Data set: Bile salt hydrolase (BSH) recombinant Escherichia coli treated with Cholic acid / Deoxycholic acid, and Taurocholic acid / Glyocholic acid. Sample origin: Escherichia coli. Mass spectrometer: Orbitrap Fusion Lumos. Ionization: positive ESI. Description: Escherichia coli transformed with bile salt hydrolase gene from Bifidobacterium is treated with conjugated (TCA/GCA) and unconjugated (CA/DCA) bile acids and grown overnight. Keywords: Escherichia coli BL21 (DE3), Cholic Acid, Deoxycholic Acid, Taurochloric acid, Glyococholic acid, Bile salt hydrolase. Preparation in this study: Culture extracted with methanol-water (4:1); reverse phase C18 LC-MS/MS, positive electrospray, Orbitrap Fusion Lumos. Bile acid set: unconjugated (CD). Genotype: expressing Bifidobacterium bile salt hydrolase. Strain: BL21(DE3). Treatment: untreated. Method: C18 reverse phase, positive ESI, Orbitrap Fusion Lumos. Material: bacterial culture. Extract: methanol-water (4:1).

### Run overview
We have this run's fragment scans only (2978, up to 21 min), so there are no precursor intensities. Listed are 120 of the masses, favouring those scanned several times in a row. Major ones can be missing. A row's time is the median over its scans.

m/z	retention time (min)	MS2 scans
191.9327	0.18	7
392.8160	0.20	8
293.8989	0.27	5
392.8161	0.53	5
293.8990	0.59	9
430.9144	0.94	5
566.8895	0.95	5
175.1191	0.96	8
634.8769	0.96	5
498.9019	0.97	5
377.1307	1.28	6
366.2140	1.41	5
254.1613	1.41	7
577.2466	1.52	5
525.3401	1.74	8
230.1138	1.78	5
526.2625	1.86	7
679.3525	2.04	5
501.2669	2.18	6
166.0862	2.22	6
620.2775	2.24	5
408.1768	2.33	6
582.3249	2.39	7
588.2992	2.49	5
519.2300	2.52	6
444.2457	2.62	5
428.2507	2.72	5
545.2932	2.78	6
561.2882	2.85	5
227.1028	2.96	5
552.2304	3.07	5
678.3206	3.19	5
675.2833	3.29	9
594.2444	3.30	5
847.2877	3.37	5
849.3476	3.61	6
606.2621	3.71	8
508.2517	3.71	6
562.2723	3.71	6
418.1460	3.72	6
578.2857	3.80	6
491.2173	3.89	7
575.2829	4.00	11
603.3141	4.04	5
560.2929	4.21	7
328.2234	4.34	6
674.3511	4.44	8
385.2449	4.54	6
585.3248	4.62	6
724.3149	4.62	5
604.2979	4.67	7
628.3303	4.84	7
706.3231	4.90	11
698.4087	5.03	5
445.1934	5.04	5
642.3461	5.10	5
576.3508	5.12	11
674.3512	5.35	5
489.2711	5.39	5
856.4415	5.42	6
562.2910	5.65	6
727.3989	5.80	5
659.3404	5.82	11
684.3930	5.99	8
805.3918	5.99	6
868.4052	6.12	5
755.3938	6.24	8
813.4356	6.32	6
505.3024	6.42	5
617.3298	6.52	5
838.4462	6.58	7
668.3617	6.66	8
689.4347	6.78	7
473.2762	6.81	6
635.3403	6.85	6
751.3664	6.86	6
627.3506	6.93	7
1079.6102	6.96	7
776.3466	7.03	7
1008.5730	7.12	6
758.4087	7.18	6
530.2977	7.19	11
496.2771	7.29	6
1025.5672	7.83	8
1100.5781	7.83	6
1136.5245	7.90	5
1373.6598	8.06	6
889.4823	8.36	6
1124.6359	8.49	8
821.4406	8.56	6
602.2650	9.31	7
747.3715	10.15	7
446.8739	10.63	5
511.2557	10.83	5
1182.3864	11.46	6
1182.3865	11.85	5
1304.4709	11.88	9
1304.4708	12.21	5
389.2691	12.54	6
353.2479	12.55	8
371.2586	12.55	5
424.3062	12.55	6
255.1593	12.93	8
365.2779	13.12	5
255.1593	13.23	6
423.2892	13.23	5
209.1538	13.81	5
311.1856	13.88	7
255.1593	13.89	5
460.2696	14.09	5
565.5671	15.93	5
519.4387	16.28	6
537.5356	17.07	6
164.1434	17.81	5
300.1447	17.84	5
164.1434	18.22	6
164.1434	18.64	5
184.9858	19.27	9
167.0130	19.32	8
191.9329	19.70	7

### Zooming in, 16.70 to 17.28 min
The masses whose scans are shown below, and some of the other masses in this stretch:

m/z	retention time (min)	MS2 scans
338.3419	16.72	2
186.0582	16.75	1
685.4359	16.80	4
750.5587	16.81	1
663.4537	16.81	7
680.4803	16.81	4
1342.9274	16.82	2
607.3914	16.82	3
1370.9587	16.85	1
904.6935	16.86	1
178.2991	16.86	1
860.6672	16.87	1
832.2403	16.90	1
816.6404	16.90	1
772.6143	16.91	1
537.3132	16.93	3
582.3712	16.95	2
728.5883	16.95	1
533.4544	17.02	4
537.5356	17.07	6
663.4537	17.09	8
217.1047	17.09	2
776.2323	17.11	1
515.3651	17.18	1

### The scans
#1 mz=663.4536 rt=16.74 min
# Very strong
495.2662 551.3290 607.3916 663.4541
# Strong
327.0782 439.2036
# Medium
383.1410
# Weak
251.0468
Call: [M+H]+ of C42H63O4P. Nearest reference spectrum Tris(2,4-di-tert-butylphenyl)phosphate, CC(C)(C)c1ccc(OP(=O)(Oc2ccc(C(C)(C)C)cc2C(C)(C)C)Oc2ccc(C(C)(C)C)cc2C(C)(C)C)c(C(C)(C)C)c1; the fit is partial, so an isomer is as likely. Belongs to Organic acids and derivatives / Organic phosphoric acids and derivatives.

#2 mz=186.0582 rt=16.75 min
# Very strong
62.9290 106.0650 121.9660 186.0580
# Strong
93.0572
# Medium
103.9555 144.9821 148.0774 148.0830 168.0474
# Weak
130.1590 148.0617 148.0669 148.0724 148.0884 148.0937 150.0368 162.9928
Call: Likely metal adduct ion. (p = 0.51)

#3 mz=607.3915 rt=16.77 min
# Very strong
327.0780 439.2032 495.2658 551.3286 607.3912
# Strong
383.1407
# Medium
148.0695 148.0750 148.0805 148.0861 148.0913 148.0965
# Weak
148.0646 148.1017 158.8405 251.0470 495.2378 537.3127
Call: C38H56O4P+; most likely C38H55O4P as [M+H]+. No structure assigned. (p = 0.94). Likely class: Organic phosphoric acids and derivatives.
Ranked candidates for C38H55O4P [M+H]+:
CC(C)(C)c1ccc(OP(=O)(Oc2ccc(C(C)(C)C)cc2C(C)(C)C)Oc2ccc(C(C)(C)C)cc2C(C)(C)C)cc1 (in silico) (15%)
(2-tert-butylphenyl) bis(2,4-ditert-butylphenyl) phosphate, CC(C)(C)c1ccc(OP(=O)(Oc2ccccc2C(C)(C)C)Oc2ccc(C(C)(C)C)cc2C(C)(C)C)c(C(C)(C)C)c1 (14%)
something else (71%)

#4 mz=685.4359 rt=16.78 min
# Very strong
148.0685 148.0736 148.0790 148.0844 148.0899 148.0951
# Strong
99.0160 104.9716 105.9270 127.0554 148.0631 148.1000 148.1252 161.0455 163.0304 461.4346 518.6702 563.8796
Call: Ion formula probably C42H63NaO4P+. This ion alone may not settle the call. Some main peaks are unassigned, so the spectrum may be mixed.

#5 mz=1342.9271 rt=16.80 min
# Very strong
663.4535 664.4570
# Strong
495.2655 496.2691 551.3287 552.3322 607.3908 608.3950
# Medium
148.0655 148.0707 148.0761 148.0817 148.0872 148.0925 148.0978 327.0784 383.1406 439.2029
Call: Ion formula probably C84H130NO8P2+. This ion alone may not settle the call. Some main peaks are unassigned, so the spectrum may be mixed.

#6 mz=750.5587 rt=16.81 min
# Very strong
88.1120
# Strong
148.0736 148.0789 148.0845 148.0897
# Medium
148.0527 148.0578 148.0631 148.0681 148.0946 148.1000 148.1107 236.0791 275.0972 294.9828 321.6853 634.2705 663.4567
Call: Low-mass fragments fit 88.1120 C5H14N+.

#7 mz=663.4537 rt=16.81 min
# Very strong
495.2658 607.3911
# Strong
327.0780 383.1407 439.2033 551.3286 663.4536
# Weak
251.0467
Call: Putatively Tris(2,4-di-tert-butylphenyl)phosphate (C42H63O4P, [M+H]+): CC(C)(C)c1ccc(OP(=O)(Oc2ccc(C(C)(C)C)cc2C(C)(C)C)Oc2ccc(C(C)(C)C)cc2C(C)(C)C)c(C(C)(C)C)c1. (Organic phosphoric acids and derivatives)

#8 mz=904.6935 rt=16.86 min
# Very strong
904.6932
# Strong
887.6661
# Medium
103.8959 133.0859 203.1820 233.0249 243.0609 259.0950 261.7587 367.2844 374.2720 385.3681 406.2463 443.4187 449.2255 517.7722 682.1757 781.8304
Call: Mass differences fit NH3 to 887.6661. Low-mass fragments fit 133.0859 C6H13O3+. Often a marker: 133.0859 (polyethylene glycol unit); isomers are possible.

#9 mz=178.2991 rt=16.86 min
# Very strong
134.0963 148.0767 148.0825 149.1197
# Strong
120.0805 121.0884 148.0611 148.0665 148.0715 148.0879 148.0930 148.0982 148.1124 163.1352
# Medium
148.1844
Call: No confident match or formula.

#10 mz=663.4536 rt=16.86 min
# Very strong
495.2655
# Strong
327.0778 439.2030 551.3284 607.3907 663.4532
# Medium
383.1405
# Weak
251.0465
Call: Neutral formula C42H63O4P ([M+H]+); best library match Tris(2,4-di-tert-butylphenyl)phosphate, SMILES CC(C)(C)c1ccc(OP(=O)(Oc2ccc(C(C)(C)C)cc2C(C)(C)C)Oc2ccc(C(C)(C)C)cc2C(C)(C)C)c(C(C)(C)C)c1. Belongs to Organic acids and derivatives / Organic phosphoric acids and derivatives.

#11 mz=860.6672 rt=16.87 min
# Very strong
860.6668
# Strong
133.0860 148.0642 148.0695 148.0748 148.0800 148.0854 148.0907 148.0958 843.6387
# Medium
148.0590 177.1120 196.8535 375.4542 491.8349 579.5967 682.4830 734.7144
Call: Mass differences fit NH3 to 843.6387. Low-mass fragments fit 133.0860 C6H13O3+. Often a marker: 133.0860 (polyethylene glycol unit); isomers are possible.

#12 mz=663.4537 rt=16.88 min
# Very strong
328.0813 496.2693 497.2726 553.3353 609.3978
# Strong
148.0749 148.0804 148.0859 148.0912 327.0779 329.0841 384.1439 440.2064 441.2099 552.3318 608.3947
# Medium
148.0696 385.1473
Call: C42H64O4P+; most likely C42H63O4P as [M+H]+. No structure assigned. Some main peaks are unassigned, so the spectrum may be mixed.

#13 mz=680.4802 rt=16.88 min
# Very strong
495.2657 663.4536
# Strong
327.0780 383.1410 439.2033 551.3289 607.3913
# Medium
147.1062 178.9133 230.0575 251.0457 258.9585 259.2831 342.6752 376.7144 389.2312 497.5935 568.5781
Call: Mass differences fit NH3 to 663.4536. [M+NH4]+ of C42H63O4P; best candidate, uncertain: Tris(2,4-di-tert-butylphenyl)phosphate, CC(C)(C)c1ccc(OP(=O)(Oc2ccc(C(C)(C)C)cc2C(C)(C)C)Oc2ccc(C(C)(C)C)cc2C(C)(C)C)c(C(C)(C)C)c1. (p = 0.69). Likely class: Organic phosphoric acids and derivatives.
Ranked candidates for C42H63O4P [M+NH4]+:
Tris(2,4-di-tert-butylphenyl)phosphate, CC(C)(C)c1ccc(OP(=O)(Oc2ccc(C(C)(C)C)cc2C(C)(C)C)Oc2ccc(C(C)(C)C)cc2C(C)(C)C)c(C(C)(C)C)c1 (69%)
tris(3,5-ditert-butylphenyl) phosphate, CC(C)(C)c1cc(OP(=O)(Oc2cc(C(C)(C)C)cc(C(C)(C)C)c2)Oc2cc(C(C)(C)C)cc(C(C)(C)C)c2)cc(C(C)(C)C)c1 (4%)
something else (27%)

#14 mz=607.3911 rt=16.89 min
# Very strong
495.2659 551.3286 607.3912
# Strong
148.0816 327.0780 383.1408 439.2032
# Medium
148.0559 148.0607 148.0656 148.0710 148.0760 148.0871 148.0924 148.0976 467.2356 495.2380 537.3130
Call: C38H56O4P+; most likely C38H55O4P as [M+H]+. No structure assigned. (p = 0.92). Likely class: Organic phosphoric acids and derivatives.
Ranked candidates for C38H55O4P [M+H]+:
CC(C)(C)c1ccc(OP(=O)(Oc2ccc(C(C)(C)C)cc2C(C)(C)C)Oc2ccc(C(C)(C)C)cc2C(C)(C)C)cc1 (in silico) (15%)
(2-tert-butylphenyl) bis(2,4-ditert-butylphenyl) phosphate, CC(C)(C)c1ccc(OP(=O)(Oc2ccccc2C(C)(C)C)Oc2ccc(C(C)(C)C)cc2C(C)(C)C)c(C(C)(C)C)c1 (14%)
something else (71%)

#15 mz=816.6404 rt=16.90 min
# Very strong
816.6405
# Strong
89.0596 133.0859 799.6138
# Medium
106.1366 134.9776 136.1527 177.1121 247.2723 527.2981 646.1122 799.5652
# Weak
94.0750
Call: Mass differences fit NH3 to 799.6138. C42H90NO13+; most likely C42H86O13 as [M+NH4]+. No structure assigned. A better scan would help confirm this. (p = 0.79).
Ranked candidates for C42H86O13 [M+NH4]+:
CCCCCCCCCCCCCCCCCCOCCOCCOCCOCCOCCOCCOCCOCCOCCOCCOCCOCCO (28%)
something else (72%)

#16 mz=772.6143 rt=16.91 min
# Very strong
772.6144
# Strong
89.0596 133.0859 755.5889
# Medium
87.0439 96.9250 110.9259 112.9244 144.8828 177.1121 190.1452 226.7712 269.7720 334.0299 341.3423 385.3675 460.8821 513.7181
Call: Ion formula probably C40H86NO12+. (p = 0.51).
Ranked candidates for C40H82O12 [M+NH4]+:
CCCCCCCCCCCCCCCCCCOCCOCCOCCOCCOCCOCCOCCOCCOCCOCCOCCO (11%)
something else (89%)

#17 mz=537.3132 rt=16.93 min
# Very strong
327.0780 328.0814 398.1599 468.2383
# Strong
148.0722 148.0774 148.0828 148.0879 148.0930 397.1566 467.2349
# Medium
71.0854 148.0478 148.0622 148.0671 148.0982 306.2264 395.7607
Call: Ion formula probably C33H46O4P+. A better scan would help confirm this.

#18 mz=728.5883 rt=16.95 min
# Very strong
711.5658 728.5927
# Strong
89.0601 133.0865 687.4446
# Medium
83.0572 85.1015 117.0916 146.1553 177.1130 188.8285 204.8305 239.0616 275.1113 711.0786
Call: Low-mass fragments fit 89.0601 C4H9O2+, 85.1015 C6H13+. Often a marker: 89.0601 (polyethylene glycol unit); isomers are possible.

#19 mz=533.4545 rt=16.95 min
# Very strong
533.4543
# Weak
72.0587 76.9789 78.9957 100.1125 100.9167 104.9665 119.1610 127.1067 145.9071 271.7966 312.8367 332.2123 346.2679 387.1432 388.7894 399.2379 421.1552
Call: Composition C32H62NaO4+; not identified further. This ion alone may not settle the call.

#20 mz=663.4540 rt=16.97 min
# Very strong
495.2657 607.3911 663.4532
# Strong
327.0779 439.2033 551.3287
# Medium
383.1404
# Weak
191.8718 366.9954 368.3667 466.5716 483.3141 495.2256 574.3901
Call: [M+H]+ of C42H63O4P. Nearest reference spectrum Tris(2,4-di-tert-butylphenyl)phosphate, CC(C)(C)c1ccc(OP(=O)(Oc2ccc(C(C)(C)C)cc2C(C)(C)C)Oc2ccc(C(C)(C)C)cc2C(C)(C)C)c(C(C)(C)C)c1; the fit is partial, so an isomer is as likely. Class: Organic acids and derivatives > Organic phosphoric acids and derivatives.

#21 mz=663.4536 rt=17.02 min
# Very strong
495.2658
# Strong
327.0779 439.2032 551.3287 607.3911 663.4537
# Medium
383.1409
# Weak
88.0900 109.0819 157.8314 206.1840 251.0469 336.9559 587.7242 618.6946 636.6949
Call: Level 2: Tris(2,4-di-tert-butylphenyl)phosphate | C42H63O4P | [M+H]+ | CC(C)(C)c1ccc(OP(=O)(Oc2ccc(C(C)(C)C)cc2C(C)(C)C)Oc2ccc(C(C)(C)C)cc2C(C)(C)C)c(C(C)(C)C)c1. Class: Organic phosphoric acids and derivatives.

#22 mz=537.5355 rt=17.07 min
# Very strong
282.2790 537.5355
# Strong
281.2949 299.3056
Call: [M+H]+ of C34H68N2O2; probably N-[2-(hexadecanoylamino)ethyl]hexadecanamide, CCCCCCCCCCCCCCCC(=O)NCCNC(=O)CCCCCCCCCCCCCCC or a near isomer. (p = 0.73) Likely class: Fatty Acyls.

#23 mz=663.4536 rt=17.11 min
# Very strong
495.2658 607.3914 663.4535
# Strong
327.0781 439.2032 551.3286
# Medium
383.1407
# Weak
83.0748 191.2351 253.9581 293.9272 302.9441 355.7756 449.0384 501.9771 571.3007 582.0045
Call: [M+H]+ of C42H63O4P. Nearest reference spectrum Tris(2,4-di-tert-butylphenyl)phosphate, CC(C)(C)c1ccc(OP(=O)(Oc2ccc(C(C)(C)C)cc2C(C)(C)C)Oc2ccc(C(C)(C)C)cc2C(C)(C)C)c(C(C)(C)C)c1; the fit is partial, so an isomer is as likely. (Organic acids and derivatives / Organic phosphoric acids and derivatives)

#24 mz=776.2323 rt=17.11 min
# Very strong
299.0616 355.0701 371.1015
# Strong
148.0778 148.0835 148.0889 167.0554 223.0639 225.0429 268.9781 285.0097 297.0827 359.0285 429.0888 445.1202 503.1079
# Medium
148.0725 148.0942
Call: Likely siloxane background ion. (p = 0.95)

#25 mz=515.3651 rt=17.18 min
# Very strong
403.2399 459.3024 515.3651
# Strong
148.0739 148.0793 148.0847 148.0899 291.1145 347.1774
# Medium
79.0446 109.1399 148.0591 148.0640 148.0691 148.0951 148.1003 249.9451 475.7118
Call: Mass differences fit C4H8 to 459.3024. Tentatively Irgafos 38, CCOP(Oc1c(C)cc(C(C)(C)C)cc1C(C)(C)C)Oc1c(C)cc(C(C)(C)C)cc1C(C)(C)C or a related isomer (C32H51O3P, [M+H]+). (p = 0.58). Likely class: Benzene and substituted derivatives.
Ranked candidates for C32H51O3P [M+H]+:
Irgafos 38, CCOP(Oc1c(C)cc(C(C)(C)C)cc1C(C)(C)C)Oc1c(C)cc(C(C)(C)C)cc1C(C)(C)C (11%)
CCCCOP(Oc1ccc(C(C)(C)C)cc1C(C)(C)C)Oc1ccc(C(C)(C)C)cc1C(C)(C)C (in silico) (3%)
something else (86%)

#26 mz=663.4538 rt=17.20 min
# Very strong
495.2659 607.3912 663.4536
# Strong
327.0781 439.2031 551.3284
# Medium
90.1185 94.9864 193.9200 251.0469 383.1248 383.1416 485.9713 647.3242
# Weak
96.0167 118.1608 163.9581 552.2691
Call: Level 3: C42H63O4P | [M+H]+ | Tris(2,4-di-tert-butylphenyl)phosphate or isomer | CC(C)(C)c1ccc(OP(=O)(Oc2ccc(C(C)(C)C)cc2C(C)(C)C)Oc2ccc(C(C)(C)C)cc2C(C)(C)C)c(C(C)(C)C)c1. Belongs to Organic acids and derivatives > Organic phosphoric acids and derivatives.

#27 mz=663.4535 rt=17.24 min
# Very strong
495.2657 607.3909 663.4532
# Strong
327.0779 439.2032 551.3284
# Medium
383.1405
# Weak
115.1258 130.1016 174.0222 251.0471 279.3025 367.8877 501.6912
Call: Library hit: Tris(2,4-di-tert-butylphenyl)phosphate; C42H63O4P; [M+H]+; CC(C)(C)c1ccc(OP(=O)(Oc2ccc(C(C)(C)C)cc2C(C)(C)C)Oc2ccc(C(C)(C)C)cc2C(C)(C)C)c(C(C)(C)C)c1. Class: Organic acids and derivatives > Organic phosphoric acids and derivatives.

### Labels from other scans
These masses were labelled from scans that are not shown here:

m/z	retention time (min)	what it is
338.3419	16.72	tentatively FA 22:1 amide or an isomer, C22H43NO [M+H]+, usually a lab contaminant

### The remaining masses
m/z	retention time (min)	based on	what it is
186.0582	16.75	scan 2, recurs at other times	probably a metal adduct ion (perhaps background, or a peak's tail)
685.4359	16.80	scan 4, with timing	probably [M+Na]+ of the molecule that gives 680.4803 (tentatively Tris(2,4-di-tert-butylphenyl)phosphate), usually a lab contaminant
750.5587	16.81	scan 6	unassigned
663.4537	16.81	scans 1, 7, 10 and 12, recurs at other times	putatively Tris(2,4-di-tert-butylphenyl)phosphate, C42H63O4P [M+H]+, usually a lab contaminant (perhaps background, or a peak's tail)
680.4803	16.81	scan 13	tentatively Tris(2,4-di-tert-butylphenyl)phosphate, C42H63O4P [M+NH4]+, usually a lab contaminant
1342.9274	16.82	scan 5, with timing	probably [2M+NH4]+ of the molecule that gives 680.4803 (tentatively Tris(2,4-di-tert-butylphenyl)phosphate), usually a lab contaminant
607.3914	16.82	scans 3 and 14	probably C38H55O4P [M+H]+
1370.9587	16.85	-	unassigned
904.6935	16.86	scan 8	unassigned
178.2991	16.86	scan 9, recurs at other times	unassigned (perhaps background, or a peak's tail)
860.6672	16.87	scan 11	unassigned
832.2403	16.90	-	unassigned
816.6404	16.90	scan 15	probably C42H86O13 [M+NH4]+
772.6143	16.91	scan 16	tentatively C40H86NO12+
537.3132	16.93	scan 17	tentatively C33H46O4P+
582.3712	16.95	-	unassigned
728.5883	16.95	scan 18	unassigned
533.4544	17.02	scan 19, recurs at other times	probably C32H62NaO4+ (perhaps background, or a peak's tail)
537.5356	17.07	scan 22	likely N-[2-(hexadecanoylamino)ethyl]hexadecanamide or an isomer, C34H68N2O2 [M+H]+, usually a lab contaminant
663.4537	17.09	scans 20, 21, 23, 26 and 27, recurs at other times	putatively Tris(2,4-di-tert-butylphenyl)phosphate, C42H63O4P [M+H]+, usually a lab contaminant (perhaps background, or a peak's tail)
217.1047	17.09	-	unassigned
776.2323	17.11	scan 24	probably a siloxane background ion
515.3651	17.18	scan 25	tentatively Irgafos 38 or an isomer, C32H51O3P [M+H]+, usually a lab contaminant

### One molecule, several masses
- At 16.81 min, 3 masses probably come from one molecule, tentatively Tris(2,4-di-tert-butylphenyl)phosphate (C42H63O4P), usually a lab contaminant: 680.4803 [M+NH4]+, 685.4359 [M+Na]+ and 1342.9274 [2M+NH4]+.